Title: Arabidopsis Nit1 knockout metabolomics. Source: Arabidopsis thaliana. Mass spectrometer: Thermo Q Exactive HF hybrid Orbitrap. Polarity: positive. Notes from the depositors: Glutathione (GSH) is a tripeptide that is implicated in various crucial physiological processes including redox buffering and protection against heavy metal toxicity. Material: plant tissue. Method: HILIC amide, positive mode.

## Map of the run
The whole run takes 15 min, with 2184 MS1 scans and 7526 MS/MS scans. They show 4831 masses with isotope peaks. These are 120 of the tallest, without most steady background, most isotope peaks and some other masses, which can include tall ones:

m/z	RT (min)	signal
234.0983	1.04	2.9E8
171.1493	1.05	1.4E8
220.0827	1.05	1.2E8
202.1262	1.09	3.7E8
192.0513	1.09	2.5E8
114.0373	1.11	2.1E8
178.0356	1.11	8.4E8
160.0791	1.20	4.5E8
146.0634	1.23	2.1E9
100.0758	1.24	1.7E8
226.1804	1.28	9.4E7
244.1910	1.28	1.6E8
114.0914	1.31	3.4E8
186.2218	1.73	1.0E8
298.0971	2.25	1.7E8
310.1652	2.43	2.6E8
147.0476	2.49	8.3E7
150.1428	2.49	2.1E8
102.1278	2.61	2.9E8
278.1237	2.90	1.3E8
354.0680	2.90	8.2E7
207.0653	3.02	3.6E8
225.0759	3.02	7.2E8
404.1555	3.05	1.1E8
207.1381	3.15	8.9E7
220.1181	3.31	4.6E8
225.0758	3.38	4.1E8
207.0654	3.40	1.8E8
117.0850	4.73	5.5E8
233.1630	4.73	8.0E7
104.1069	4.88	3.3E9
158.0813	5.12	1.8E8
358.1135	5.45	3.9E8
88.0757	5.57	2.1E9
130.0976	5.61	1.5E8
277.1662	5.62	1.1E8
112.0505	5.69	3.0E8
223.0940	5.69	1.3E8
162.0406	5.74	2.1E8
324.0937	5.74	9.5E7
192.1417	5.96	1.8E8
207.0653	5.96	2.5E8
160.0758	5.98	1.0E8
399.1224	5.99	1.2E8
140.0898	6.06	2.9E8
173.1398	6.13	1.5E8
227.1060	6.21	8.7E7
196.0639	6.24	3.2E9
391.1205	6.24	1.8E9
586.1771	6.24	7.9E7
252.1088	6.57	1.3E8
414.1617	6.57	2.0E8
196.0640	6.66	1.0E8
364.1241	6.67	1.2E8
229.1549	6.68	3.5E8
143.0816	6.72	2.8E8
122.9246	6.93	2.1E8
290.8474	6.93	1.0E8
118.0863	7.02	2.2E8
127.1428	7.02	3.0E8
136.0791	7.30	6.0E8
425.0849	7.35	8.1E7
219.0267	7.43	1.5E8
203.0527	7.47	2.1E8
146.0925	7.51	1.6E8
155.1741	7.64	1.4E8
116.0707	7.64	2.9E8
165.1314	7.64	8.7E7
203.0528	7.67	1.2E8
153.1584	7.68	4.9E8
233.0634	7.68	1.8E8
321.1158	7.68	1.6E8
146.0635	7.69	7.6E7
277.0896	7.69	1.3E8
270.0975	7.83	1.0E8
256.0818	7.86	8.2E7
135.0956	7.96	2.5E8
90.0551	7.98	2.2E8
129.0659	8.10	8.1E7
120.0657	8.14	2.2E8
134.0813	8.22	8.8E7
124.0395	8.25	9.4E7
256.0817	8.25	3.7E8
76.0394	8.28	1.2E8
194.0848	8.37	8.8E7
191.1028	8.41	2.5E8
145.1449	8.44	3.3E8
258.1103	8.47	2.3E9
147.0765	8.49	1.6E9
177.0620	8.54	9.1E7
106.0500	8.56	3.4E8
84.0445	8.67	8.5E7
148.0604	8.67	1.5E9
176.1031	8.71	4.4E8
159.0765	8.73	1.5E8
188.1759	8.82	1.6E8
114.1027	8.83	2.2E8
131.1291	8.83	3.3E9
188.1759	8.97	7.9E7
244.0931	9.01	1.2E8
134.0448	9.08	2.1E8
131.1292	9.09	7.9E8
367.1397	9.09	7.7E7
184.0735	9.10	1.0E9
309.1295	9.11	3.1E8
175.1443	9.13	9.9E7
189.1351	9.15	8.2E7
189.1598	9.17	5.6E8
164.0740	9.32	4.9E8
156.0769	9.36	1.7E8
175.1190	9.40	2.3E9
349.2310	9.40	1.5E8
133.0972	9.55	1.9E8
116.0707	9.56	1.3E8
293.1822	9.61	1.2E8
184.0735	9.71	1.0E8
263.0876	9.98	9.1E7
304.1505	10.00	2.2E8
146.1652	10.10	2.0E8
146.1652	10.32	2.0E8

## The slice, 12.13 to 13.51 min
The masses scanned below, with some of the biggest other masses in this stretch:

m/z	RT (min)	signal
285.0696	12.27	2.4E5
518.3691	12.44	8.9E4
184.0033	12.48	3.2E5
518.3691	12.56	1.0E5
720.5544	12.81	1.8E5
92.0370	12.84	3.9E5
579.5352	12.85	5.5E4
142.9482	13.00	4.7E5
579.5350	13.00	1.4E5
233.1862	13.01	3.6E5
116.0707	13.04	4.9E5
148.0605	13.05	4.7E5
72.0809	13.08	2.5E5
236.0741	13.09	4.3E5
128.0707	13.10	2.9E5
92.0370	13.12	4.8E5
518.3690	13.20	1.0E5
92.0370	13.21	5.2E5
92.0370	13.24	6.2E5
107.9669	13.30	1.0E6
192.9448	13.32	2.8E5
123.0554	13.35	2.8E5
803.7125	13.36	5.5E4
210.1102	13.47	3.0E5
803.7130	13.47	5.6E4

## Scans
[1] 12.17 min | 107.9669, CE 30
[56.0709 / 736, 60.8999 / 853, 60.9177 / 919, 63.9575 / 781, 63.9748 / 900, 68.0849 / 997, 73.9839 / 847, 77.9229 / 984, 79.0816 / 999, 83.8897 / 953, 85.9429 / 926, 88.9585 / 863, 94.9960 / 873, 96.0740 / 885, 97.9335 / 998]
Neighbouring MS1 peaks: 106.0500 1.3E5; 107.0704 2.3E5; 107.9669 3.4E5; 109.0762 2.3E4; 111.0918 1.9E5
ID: Reads as inorganic or metal-containing ion. Confidence 0.65.

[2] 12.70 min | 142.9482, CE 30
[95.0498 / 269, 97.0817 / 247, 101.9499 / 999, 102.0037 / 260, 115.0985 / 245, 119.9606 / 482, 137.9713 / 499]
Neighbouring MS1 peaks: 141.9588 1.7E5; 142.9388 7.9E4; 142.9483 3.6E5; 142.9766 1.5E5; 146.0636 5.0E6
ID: Reads as inorganic or metal-containing ion. Confidence 0.80.

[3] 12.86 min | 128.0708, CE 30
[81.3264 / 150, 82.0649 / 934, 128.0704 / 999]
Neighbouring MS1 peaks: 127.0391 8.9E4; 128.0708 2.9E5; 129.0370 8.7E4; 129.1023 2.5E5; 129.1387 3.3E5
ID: Precursor loses CH2O2 to 82.0649. The ion is C6H10NO2+. This scan alone may not settle the call. Confidence 0.98.
Ranked candidates:
- O=C(O)C1=NCCCC1 as [M+H]+: 0.28
- Isoguvacine, O=C(O)C1=CCNCC1 as [M+H]+: 0.06
- O=C(O)C1CCC(O)CN1 as [M+H-H2O]+: 0.04
- 4-Methylene-proline, C=C1CNC(C(=O)O)C1 as [M+H]+: 0.04
- something else: 0.58

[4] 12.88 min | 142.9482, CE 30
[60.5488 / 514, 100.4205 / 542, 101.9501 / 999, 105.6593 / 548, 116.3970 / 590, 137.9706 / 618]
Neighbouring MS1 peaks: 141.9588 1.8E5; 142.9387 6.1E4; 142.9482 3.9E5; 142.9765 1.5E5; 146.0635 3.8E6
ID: Reads as inorganic or metal-containing ion. This scan alone may not settle the call. Confidence 0.78.

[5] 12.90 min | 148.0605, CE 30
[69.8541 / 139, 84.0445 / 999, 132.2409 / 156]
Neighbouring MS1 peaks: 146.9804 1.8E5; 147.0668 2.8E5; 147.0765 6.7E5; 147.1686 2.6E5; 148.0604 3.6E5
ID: Precursor loses CH2O2 + H2O to 84.0445. [M+H]+ of C5H9NO4, probably glutamic acid, NC(CCC(=O)O)C(=O)O. Confidence 0.88. Likely class: Carboxylic acids and derivatives. This scan alone may not settle the call.
Ranked candidates for C5H9NO4 [M+H]+:
- glutamic acid, NC(CCC(=O)O)C(=O)O: 0.88
- something else: 0.12

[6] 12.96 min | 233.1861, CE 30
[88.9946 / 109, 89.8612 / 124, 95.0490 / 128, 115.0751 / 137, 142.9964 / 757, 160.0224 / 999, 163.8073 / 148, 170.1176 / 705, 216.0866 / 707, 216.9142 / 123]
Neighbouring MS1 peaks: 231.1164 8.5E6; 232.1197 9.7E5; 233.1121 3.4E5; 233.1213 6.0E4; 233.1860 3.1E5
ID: Assigned product ions: 170.1176 C9H16NO2+, 115.0751 C6H11O2+, 95.0490 C6H7O+. Tentative composition C11H25N2O3+. Some main peaks are unassigned, so the spectrum may be mixed. The spectrum may be mixed.

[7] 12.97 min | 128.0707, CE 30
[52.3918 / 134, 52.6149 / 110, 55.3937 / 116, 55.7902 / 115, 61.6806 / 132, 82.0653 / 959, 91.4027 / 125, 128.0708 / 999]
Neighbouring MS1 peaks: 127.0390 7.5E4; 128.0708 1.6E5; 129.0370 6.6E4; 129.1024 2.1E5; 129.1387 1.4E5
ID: Precursor loses CH2O2 to 82.0653. The ion is C6H10NO2+. This scan alone may not settle the call. Confidence 0.96.

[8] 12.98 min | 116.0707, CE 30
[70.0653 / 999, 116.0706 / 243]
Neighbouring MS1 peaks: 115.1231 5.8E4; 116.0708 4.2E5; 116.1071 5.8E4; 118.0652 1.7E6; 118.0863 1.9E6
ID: Precursor loses CH2O2 to 70.0653. C5H10NO2+; most likely C5H9NO2 as [M+H]+. No structure assigned. Confidence 0.73. Likely class: Carboxylic acids and derivatives. This scan alone may not settle the call.
Ranked candidates for C5H9NO2 [M+H]+:
- Proline, O=C(O)C1CCCN1: 0.32
- something else: 0.68

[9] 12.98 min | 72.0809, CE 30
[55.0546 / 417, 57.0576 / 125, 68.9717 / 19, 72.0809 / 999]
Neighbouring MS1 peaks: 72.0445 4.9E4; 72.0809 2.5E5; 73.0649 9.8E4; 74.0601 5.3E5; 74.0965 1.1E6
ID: Precursor loses NH3 to 55.0546. The ion is C4H10N+. Possibly formed in the source. Confidence 1.00.

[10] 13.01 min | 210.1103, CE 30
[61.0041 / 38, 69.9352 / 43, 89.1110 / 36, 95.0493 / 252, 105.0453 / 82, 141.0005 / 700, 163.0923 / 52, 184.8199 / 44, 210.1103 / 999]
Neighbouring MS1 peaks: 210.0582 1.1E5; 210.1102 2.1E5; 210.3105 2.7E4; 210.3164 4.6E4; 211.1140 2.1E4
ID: The ion is C9H17NNaO3+. Another ion of the same compound would help confirm this.

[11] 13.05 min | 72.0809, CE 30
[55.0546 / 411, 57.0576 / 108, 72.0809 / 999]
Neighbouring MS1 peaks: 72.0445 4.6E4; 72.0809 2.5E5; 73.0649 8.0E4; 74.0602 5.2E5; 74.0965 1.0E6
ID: Precursor loses NH3 to 55.0546. The ion is C4H10N+. Possibly formed in the source. Confidence 1.00.

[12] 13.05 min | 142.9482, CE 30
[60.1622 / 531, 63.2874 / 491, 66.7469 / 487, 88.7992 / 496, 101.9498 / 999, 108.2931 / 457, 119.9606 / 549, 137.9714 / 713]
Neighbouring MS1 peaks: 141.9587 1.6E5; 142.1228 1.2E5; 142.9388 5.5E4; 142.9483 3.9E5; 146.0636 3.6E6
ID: Reads as inorganic or metal-containing ion. Confidence 0.80.

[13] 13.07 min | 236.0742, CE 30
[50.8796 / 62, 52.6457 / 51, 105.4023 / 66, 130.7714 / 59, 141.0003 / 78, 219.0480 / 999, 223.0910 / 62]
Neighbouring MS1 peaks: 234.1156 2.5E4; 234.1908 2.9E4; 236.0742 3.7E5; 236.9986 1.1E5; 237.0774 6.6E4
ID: Precursor loses NH3 to 219.0480. Fragment formulas: 219.0480 C12H11O2S+, 141.0003 C6H5O2S+. The ion is C12H14NO2S+. Confidence 0.99.

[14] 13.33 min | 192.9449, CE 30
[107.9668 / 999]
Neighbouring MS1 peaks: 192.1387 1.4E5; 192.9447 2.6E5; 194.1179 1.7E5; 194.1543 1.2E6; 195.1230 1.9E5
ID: Reads as inorganic or metal-containing ion. Confidence 0.65.

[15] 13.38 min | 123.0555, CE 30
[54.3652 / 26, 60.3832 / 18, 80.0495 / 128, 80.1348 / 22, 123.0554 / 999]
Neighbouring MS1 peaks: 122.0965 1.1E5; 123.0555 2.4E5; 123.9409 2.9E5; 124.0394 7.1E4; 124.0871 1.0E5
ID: Precursor loses HNCO to 80.0495. Tentatively Nicotinamide, NC(=O)c1cccnc1 (C6H6N2O, [M+H]+). This scan alone may not settle the call. Confidence 0.56.
Ranked candidates for C6H6N2O [M+H]+:
- Nicotinamide, NC(=O)c1cccnc1: 0.56
- Isonicotinamide, NC(=O)c1ccncc1: 0.11
- something else: 0.33

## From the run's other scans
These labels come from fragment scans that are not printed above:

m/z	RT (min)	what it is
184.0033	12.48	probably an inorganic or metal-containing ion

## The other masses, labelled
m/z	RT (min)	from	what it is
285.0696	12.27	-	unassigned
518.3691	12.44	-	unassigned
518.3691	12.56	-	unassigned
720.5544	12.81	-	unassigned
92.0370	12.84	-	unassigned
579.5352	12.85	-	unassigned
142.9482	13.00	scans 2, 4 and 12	probably an inorganic or metal-containing ion
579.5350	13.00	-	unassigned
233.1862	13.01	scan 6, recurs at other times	tentatively C11H25N2O3+ (the spectrum may be mixed) (perhaps background, or a peak's tail)
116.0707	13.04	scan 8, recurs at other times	probably C5H9NO2 [M+H]+ (perhaps background, or a peak's tail)
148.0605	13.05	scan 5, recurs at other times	likely glutamic acid, C5H9NO4 [M+H]+ (perhaps background, or a peak's tail)
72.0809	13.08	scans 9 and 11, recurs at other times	C4H10N+ (perhaps background, or a peak's tail)
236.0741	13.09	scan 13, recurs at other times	C12H14NO2S+ (perhaps background, or a peak's tail)
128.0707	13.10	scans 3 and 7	probably C6H10NO2+
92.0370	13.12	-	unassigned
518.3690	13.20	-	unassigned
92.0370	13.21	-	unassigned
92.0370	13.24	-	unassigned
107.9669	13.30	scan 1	probably an inorganic or metal-containing ion
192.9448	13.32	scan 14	probably an inorganic or metal-containing ion
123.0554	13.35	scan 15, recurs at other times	tentatively Nicotinamide, C6H6N2O [M+H]+ (perhaps background, or a peak's tail)
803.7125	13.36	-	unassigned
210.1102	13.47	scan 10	probably C9H17NNaO3+
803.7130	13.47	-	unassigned